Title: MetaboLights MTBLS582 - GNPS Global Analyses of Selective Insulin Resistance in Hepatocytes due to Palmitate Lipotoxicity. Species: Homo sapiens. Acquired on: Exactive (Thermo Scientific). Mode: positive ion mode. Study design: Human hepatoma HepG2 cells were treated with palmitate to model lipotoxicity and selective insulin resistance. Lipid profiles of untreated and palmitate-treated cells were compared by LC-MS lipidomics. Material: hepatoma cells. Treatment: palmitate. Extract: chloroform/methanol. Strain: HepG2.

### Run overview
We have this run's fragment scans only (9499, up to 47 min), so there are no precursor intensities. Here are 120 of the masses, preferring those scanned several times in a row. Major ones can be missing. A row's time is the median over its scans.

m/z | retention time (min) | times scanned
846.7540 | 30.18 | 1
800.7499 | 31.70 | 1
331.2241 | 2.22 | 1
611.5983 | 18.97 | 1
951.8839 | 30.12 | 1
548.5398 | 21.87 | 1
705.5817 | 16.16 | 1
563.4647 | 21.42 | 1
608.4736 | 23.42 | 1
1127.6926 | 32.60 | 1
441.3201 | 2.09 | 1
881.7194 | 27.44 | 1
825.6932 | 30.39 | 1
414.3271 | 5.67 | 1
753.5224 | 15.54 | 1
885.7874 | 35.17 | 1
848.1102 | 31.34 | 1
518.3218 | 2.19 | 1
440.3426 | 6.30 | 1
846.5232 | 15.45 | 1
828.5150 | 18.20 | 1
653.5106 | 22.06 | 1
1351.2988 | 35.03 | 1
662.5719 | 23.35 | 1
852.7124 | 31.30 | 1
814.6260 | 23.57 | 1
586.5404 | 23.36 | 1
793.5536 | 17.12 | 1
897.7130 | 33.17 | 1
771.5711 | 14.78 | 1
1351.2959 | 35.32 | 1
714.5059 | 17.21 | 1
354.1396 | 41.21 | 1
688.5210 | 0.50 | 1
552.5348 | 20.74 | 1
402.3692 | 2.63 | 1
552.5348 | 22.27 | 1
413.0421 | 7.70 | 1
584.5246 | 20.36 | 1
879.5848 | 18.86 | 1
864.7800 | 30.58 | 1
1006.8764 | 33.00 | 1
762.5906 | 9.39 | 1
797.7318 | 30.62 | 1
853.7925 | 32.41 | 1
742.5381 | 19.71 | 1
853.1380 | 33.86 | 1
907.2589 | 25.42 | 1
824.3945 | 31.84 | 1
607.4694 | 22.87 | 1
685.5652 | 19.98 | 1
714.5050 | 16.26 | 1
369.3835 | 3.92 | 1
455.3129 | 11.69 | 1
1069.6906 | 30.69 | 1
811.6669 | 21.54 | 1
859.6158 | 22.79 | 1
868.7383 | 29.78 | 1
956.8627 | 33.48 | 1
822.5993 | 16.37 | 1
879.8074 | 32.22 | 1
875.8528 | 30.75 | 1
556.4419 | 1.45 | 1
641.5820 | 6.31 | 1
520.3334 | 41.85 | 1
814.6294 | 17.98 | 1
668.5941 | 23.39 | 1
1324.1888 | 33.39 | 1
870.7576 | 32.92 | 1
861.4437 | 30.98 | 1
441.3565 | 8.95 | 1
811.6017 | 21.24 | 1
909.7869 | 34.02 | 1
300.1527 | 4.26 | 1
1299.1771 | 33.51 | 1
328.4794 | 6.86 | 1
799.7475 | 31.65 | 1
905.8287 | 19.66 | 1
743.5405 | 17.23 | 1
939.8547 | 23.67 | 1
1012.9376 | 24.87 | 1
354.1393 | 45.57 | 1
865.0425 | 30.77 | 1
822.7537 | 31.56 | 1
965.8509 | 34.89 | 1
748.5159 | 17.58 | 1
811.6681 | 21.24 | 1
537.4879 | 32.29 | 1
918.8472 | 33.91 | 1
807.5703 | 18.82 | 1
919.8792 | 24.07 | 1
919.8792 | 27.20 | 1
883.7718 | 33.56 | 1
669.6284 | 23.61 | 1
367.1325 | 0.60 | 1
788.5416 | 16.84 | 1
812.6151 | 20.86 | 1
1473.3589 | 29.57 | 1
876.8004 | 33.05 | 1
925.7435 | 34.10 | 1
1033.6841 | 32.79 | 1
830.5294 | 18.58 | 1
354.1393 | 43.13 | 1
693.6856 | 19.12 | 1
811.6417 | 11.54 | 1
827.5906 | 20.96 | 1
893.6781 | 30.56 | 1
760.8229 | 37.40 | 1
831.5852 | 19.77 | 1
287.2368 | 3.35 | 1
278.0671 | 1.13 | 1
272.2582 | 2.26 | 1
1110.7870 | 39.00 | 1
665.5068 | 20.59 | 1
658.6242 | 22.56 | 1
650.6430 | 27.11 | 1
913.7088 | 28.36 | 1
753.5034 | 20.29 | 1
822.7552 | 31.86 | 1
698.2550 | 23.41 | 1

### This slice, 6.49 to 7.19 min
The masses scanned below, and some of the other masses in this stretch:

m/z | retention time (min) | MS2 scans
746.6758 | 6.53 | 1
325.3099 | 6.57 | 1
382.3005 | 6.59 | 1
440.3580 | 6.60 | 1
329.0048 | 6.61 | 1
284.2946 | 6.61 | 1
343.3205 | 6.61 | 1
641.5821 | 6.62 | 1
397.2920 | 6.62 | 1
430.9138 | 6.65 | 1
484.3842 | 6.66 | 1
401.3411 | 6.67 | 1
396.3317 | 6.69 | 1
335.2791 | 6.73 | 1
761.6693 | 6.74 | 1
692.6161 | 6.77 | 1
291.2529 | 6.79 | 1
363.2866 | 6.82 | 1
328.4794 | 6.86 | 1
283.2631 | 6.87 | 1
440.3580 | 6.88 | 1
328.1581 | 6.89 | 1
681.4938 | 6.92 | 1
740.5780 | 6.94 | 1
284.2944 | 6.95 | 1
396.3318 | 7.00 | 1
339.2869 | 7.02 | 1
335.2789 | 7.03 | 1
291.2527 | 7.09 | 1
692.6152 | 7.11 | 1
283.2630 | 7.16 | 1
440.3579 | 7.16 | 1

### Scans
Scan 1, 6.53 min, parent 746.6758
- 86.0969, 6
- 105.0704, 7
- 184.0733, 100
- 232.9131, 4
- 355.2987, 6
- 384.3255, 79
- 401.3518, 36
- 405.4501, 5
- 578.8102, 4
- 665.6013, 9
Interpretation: Small ions: 105.0704 C8H9+, 86.0969 C5H12N+.

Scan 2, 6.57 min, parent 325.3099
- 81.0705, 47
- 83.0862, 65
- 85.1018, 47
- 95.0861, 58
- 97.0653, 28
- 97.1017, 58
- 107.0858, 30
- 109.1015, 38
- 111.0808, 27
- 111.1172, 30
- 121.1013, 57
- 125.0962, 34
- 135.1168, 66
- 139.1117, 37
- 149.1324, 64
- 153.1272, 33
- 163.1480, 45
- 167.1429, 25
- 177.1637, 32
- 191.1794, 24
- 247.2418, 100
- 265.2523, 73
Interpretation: The ion is C21H41O2+. (p = 1.00).
Peaks:
- 81.0705: C6H9+
- 83.0862: C6H11+
- 85.1018: C6H13+
- 95.0861: C7H11+
- 97.0653: C6H9O+
- 97.1017: C7H13+
- 107.0858: C8H11+
- 109.1015: C8H13+
- 111.0808: C7H11O+
- 111.1172: C8H15+
- 121.1013: C9H13+
- 125.0962: C8H13O+
- 135.1168: C10H15+
- 139.1117: C9H15O+
- 149.1324: C11H17+
- 153.1272: C10H17O+
- 163.1480: C12H19+
- 167.1429: C11H19O+
- 177.1637: C13H21+

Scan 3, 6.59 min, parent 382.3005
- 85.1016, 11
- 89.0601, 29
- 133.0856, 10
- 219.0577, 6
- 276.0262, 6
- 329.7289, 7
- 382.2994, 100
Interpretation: Small ions: 89.0601 C4H9O2+, 85.1016 C6H13+. Often a marker: 89.0601 (polyethylene glycol unit); isomers are possible.

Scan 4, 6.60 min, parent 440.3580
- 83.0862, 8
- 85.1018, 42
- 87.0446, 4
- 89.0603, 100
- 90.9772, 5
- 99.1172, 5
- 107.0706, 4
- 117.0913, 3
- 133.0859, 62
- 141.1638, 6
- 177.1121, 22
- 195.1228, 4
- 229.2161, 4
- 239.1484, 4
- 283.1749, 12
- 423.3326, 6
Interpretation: Likely formula C22H46O7 ([M+NH4]+, ion C22H50NO7+). (p = 0.99).
Peaks:
- 83.0862: C6H11+
- 85.1018: C6H13+
- 87.0446: C4H7O2+
- 89.0603: C4H9O2+
- 99.1172: C7H15+
- 107.0706: C4H11O3+
- 133.0859: C6H13O3+
- 141.1638: C10H21+
- 177.1121: C8H17O4+
- 423.3326: C22H47O7+
Chance of each structure for C22H46O7 [M+NH4]+:
- CCCCCCCCCCOCCOCCOCCOCCOCCOCCO, p=0.45
- CC(C)CCCCCCCOCCOCCOCCOCCOCCOCCO, p=0.06
- none of these, p=0.49

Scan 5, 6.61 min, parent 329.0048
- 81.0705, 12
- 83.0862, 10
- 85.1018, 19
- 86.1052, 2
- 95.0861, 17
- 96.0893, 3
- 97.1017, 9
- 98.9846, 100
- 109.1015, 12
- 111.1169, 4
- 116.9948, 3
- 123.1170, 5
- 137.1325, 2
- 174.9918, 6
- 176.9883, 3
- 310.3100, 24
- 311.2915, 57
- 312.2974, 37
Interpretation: Small ions: 109.1015 C8H13+, 97.1017 C7H13+, 95.0861 C7H11+, 85.1018 C6H13+, 83.0862 C6H11+, 81.0705 C6H9+.

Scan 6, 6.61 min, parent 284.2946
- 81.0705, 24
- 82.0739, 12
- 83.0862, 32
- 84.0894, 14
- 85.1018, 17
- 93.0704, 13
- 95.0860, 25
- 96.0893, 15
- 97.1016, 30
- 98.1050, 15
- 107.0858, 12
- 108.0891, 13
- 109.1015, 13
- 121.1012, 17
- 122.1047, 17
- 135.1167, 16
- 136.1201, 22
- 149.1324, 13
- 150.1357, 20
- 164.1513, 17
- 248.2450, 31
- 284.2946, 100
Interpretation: The ion is C18H38NO+.

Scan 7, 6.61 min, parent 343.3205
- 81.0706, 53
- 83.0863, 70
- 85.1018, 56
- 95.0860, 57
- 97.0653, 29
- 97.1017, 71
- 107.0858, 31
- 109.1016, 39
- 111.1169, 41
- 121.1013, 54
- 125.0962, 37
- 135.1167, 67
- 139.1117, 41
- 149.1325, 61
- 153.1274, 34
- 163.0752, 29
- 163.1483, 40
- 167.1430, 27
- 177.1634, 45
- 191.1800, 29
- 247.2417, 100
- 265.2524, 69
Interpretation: Likely formula C21H42O3 ([M+H]+, ion C21H43O3+). (p = 0.99). Class: Fatty Acyls.
Peaks:
- 81.0706: C6H9+
- 83.0863: C6H11+
- 85.1018: C6H13+
- 95.0860: C7H11+
- 97.0653: C6H9O+
- 97.1017: C7H13+
- 107.0858: C8H11+
- 109.1016: C8H13+
- 111.1169: C8H15+
- 121.1013: C9H13+
- 125.0962: C8H13O+
- 135.1167: C10H15+
- 139.1117: C9H15O+
- 149.1325: C11H17+
- 153.1274: C10H17O+
- 163.1483: C12H19+
- 167.1430: C11H19O+

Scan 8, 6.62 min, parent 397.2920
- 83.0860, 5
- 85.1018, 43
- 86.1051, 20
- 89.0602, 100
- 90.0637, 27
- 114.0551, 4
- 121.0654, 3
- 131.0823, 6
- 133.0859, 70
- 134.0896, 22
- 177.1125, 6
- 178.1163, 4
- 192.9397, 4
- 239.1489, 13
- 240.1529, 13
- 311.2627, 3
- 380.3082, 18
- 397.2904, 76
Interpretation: Small ions: 133.0859 C6H13O3+, 131.0823 C5H11N2O2+, 89.0602 C4H9O2+, 85.1018 C6H13+. Often a marker: 133.0859 (polyethylene glycol unit), 89.0602 (polyethylene glycol unit); isomers are possible.

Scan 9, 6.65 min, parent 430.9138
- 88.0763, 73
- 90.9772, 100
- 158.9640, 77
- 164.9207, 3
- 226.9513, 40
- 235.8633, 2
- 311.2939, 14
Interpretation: Likely salt cluster ion. (p = 0.84)

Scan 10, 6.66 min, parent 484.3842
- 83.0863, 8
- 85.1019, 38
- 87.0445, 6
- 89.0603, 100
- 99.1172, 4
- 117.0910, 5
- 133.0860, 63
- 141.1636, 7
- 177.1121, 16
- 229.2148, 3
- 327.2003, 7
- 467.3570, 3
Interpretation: Tentatively CCCCCCCCCCOCCOCCOCCOCCOCCOCCOCCO or a related isomer (C24H50O8, [M+NH4]+). (p = 0.54). Class: Organooxygen compounds.
Peaks:
- 83.0863: C6H11+
- 85.1019: C6H13+
- 87.0445: C4H7O2+
- 89.0603: C4H9O2+
- 99.1172: C7H15+
- 117.0910: C6H13O2+
- 133.0860: C6H13O3+
- 141.1636: C10H21+
- 177.1121: C8H17O4+

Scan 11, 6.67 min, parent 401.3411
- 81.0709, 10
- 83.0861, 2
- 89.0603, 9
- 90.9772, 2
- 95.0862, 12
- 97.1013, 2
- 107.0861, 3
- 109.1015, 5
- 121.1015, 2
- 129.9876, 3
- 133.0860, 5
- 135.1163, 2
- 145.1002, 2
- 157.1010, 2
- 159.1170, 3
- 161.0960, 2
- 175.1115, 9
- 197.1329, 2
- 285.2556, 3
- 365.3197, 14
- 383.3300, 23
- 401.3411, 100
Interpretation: The ion is C27H45O2+. (p = 1.00). Class: Steroids and steroid derivatives.
Peaks:
- 81.0709: C6H9+
- 83.0861: C6H11+
- 95.0862: C7H11+
- 97.1013: C7H13+
- 107.0861: C8H11+
- 109.1015: C8H13+
- 121.1015: C9H13+
- 135.1163: C10H15+
- 157.1010: C12H13+
- 159.1170: C12H15+
- 161.0960: C11H13O+
- 175.1115: C12H15O+
- 197.1329: C15H17+
- 401.3411: precursor

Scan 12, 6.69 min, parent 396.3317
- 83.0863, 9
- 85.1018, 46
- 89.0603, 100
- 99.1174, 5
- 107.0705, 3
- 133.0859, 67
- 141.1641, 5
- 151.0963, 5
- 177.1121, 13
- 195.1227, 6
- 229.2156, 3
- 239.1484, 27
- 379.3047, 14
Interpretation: Likely formula C20H42O6 ([M+NH4]+, ion C20H46NO6+). (p = 0.97).
Peaks:
- 83.0863: C6H11+
- 85.1018: C6H13+
- 89.0603: C4H9O2+
- 99.1174: C7H15+
- 133.0859: C6H13O3+
- 141.1641: C10H21+
- 151.0963: C6H15O4+
- 177.1121: C8H17O4+
- 195.1227: C8H19O5+
Chance of each structure for C20H42O6 [M+NH4]+:
- 2-[2-[2-[2-(2-decoxyethoxy)ethoxy]ethoxy]ethoxy]ethanol, CCCCCCCCCCOCCOCCOCCOCCOCCO, p=0.52
- CCCCC(C)CCCCOCCOCCOCCOCCOCCO, p=0.06
- CCCCCCC(C)CCOCCOCCOCCOCCOCCO, p=0.05
- CC(C)CCCCCCCOCCOCCOCCOCCOCCO, p=0.04
- CCCCCC(C)CCCOCCOCCOCCOCCOCCO, p=0.04
- none of these, p=0.29

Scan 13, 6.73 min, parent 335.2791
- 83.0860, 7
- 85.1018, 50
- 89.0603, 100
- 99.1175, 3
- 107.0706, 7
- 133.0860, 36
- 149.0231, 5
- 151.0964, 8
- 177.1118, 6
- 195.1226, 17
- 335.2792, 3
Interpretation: Likely formula C18H38O5 ([M+H]+, ion C18H39O5+). (p = 0.99). Class: Organooxygen compounds.
Peaks:
- 83.0860: C6H11+
- 85.1018: C6H13+
- 107.0706: C4H11O3+
- 151.0964: C6H15O4+
- 195.1226: C8H19O5+
- 335.2792: precursor

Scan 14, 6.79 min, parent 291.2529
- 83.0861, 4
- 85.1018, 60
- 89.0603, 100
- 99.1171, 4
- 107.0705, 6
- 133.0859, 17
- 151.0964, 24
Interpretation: Likely formula C16H34O4 ([M+H]+, ion C16H35O4+). (p = 1.00). Class: Organooxygen compounds.
Peaks:
- 85.1018: C6H13+
- 107.0705: C4H11O3+
- 151.0964: C6H15O4+

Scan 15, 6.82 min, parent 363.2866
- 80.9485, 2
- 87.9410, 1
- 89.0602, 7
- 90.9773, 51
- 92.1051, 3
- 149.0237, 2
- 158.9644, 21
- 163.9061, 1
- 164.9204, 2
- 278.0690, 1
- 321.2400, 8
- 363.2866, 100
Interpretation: Mass differences fit C3H6 to 321.2400. Small ions: 89.0602 C4H9O2+.

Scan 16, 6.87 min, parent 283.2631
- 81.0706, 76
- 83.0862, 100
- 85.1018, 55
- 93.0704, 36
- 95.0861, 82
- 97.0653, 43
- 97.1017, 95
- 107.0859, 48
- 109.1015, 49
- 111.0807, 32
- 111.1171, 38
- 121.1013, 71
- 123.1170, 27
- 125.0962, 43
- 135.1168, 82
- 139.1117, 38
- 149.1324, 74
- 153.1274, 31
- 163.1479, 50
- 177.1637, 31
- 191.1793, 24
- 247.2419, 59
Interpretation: The ion is C18H35O2+. (p = 1.00).
Peaks:
- 81.0706: C6H9+
- 83.0862: C6H11+
- 85.1018: C6H13+
- 93.0704: C7H9+
- 95.0861: C7H11+
- 97.0653: C6H9O+
- 97.1017: C7H13+
- 107.0859: C8H11+
- 109.1015: C8H13+
- 111.0807: C7H11O+
- 111.1171: C8H15+
- 121.1013: C9H13+
- 123.1170: C9H15+
- 125.0962: C8H13O+
- 135.1168: C10H15+
- 139.1117: C9H15O+
- 149.1324: C11H17+
- 153.1274: C10H17O+

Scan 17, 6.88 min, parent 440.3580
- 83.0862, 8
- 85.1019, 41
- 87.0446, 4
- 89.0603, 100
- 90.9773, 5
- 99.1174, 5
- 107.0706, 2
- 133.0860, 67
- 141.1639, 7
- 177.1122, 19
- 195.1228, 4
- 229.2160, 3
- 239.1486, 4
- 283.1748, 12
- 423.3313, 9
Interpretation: Likely formula C22H46O7 ([M+NH4]+, ion C22H50NO7+). (p = 0.99). Class: Organooxygen compounds.
Peaks:
- 83.0862: C6H11+
- 85.1019: C6H13+
- 89.0603: C4H9O2+
- 99.1174: C7H15+
- 133.0860: C6H13O3+
- 141.1639: C10H21+
- 177.1122: C8H17O4+
Chance of each structure for C22H46O7 [M+NH4]+:
- CCCCCCCCCCOCCOCCOCCOCCOCCOCCO, p=0.45
- CC(C)CCCCCCCOCCOCCOCCOCCOCCOCCO, p=0.06
- none of these, p=0.49

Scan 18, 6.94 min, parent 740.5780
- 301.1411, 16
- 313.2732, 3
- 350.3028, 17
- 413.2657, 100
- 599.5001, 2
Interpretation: Tentative formulas, best first: C41H78N3O8+ 0.09.

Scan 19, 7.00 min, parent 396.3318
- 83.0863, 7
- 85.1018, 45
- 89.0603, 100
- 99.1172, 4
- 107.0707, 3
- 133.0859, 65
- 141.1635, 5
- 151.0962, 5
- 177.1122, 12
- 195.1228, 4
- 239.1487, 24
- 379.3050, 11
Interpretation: Likely formula C20H42O6 ([M+NH4]+, ion C20H46NO6+). (p = 0.97).
Peaks:
- 83.0863: C6H11+
- 85.1018: C6H13+
- 89.0603: C4H9O2+
- 133.0859: C6H13O3+
- 141.1635: C10H21+
- 151.0962: C6H15O4+
- 177.1122: C8H17O4+
Chance of each structure for C20H42O6 [M+NH4]+:
- 2-[2-[2-[2-(2-decoxyethoxy)ethoxy]ethoxy]ethoxy]ethanol, CCCCCCCCCCOCCOCCOCCOCCOCCO, p=0.52
- CCCCC(C)CCCCOCCOCCOCCOCCOCCO, p=0.06
- CCCCCCC(C)CCOCCOCCOCCOCCOCCO, p=0.05
- CC(C)CCCCCCCOCCOCCOCCOCCOCCO, p=0.04
- CCCCCC(C)CCCOCCOCCOCCOCCOCCO, p=0.04
- none of these, p=0.29

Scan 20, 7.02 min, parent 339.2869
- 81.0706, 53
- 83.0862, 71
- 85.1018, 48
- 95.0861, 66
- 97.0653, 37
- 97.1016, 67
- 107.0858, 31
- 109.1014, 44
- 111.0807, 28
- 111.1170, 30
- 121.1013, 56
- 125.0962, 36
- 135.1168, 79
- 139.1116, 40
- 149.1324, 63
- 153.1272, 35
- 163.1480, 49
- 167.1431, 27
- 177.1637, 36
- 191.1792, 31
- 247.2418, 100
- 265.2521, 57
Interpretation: Small ions: 135.1168 C10H15+, 125.0962 C8H13O+, 121.1013 C9H13+, 111.1170 C8H15+, 111.0807 C7H11O+, 109.1014 C8H13+, 107.0858 C8H11+, 97.1016 C7H13+, 97.0653 C6H9O+, 95.0861 C7H11+, 85.1018 C6H13+, 83.0862 C6H11+, 81.0706 C6H9+.

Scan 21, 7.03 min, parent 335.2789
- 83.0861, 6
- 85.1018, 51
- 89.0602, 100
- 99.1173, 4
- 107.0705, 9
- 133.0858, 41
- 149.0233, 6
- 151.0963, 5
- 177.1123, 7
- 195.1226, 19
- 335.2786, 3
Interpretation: Likely formula C18H38O5 ([M+H]+, ion C18H39O5+). (p = 0.98). Class: Organooxygen compounds.
Peaks:
- 83.0861: C6H11+
- 85.1018: C6H13+
- 107.0705: C4H11O3+
- 151.0963: C6H15O4+
- 195.1226: C8H19O5+
- 335.2786: precursor

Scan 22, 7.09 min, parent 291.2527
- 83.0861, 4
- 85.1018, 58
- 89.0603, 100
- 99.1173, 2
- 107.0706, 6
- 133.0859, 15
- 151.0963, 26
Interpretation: Likely formula C16H34O4 ([M+H]+, ion C16H35O4+). (p = 1.00).
Peaks:
- 85.1018: C6H13+
- 107.0706: C4H11O3+
- 151.0963: C6H15O4+

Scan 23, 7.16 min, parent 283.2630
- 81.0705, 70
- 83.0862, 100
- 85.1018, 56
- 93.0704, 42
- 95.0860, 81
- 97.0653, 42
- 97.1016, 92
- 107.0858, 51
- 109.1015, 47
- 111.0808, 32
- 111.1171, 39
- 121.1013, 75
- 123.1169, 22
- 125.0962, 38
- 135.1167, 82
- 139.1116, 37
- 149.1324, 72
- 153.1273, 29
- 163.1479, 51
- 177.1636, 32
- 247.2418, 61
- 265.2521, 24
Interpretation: The ion is C18H35O2+. (p = 1.00).
Peaks:
- 81.0705: C6H9+
- 83.0862: C6H11+
- 85.1018: C6H13+
- 93.0704: C7H9+
- 95.0860: C7H11+
- 97.0653: C6H9O+
- 97.1016: C7H13+
- 107.0858: C8H11+
- 109.1015: C8H13+
- 111.0808: C7H11O+
- 111.1171: C8H15+
- 121.1013: C9H13+
- 123.1169: C9H15+
- 125.0962: C8H13O+
- 135.1167: C10H15+
- 139.1116: C9H15O+
- 149.1324: C11H17+
- 153.1273: C10H17O+

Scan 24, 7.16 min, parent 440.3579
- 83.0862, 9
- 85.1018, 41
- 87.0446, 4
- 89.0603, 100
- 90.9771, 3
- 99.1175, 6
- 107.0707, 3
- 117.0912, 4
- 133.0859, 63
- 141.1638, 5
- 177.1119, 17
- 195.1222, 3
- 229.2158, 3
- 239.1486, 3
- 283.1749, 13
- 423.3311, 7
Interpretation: Likely formula C22H46O7 ([M+NH4]+, ion C22H50NO7+). (p = 0.99).
Peaks:
- 83.0862: C6H11+
- 85.1018: C6H13+
- 89.0603: C4H9O2+
- 99.1175: C7H15+
- 133.0859: C6H13O3+
- 141.1638: C10H21+
- 177.1119: C8H17O4+
Chance of each structure for C22H46O7 [M+NH4]+:
- CCCCCCCCCCOCCOCCOCCOCCOCCOCCO, p=0.45
- CC(C)CCCCCCCOCCOCCOCCOCCOCCOCCO, p=0.06
- none of these, p=0.49

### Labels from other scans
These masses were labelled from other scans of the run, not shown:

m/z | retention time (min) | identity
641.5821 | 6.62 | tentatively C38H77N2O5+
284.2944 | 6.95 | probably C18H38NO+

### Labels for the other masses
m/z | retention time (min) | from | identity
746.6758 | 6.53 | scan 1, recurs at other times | no label (perhaps background, or a peak's tail)
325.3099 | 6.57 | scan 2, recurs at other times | C21H41O2+ (perhaps background, or a peak's tail)
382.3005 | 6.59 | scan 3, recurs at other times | no label (perhaps background, or a peak's tail)
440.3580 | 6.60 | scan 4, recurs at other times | probably C22H46O7 [M+NH4]+ (perhaps background, or a peak's tail)
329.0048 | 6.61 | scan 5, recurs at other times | no label (perhaps background, or a peak's tail)
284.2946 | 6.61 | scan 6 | probably C18H38NO+
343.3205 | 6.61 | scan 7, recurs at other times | probably C21H42O3 [M+H]+ (perhaps background, or a peak's tail)
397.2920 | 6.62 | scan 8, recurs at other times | no label (perhaps background, or a peak's tail)
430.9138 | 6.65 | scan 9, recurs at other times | probably a salt cluster ion (perhaps background, or a peak's tail)
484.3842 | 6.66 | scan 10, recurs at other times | tentatively CCCCCCCCCCOCCOCCOCCOCCOCCOCCOCCO or an isomer, C24H50O8 [M+NH4]+, usually a lab contaminant (perhaps background, or a peak's tail)
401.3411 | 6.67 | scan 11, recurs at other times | C27H45O2+ (perhaps background, or a peak's tail)
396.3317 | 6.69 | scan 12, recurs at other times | probably C20H42O6 [M+NH4]+ (perhaps background, or a peak's tail)
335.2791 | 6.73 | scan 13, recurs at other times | probably C18H38O5 [M+H]+ (perhaps background, or a peak's tail)
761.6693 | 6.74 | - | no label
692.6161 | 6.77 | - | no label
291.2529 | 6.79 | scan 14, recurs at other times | probably C16H34O4 [M+H]+ (perhaps background, or a peak's tail)
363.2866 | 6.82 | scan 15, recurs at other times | no label (perhaps background, or a peak's tail)
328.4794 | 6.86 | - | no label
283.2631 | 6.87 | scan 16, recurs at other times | C18H35O2+ (perhaps background, or a peak's tail)
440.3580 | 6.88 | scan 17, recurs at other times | probably C22H46O7 [M+NH4]+ (perhaps background, or a peak's tail)
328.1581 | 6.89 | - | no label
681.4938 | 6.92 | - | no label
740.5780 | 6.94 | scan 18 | no label
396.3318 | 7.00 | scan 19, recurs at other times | probably C20H42O6 [M+NH4]+ (perhaps background, or a peak's tail)
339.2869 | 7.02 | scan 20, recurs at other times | no label (perhaps background, or a peak's tail)
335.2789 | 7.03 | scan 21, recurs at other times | probably C18H38O5 [M+H]+ (perhaps background, or a peak's tail)
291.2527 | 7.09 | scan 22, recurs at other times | probably C16H34O4 [M+H]+ (perhaps background, or a peak's tail)
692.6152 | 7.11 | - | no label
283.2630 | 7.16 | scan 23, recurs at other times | C18H35O2+ (perhaps background, or a peak's tail)
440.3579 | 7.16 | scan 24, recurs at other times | probably C22H46O7 [M+NH4]+ (perhaps background, or a peak's tail)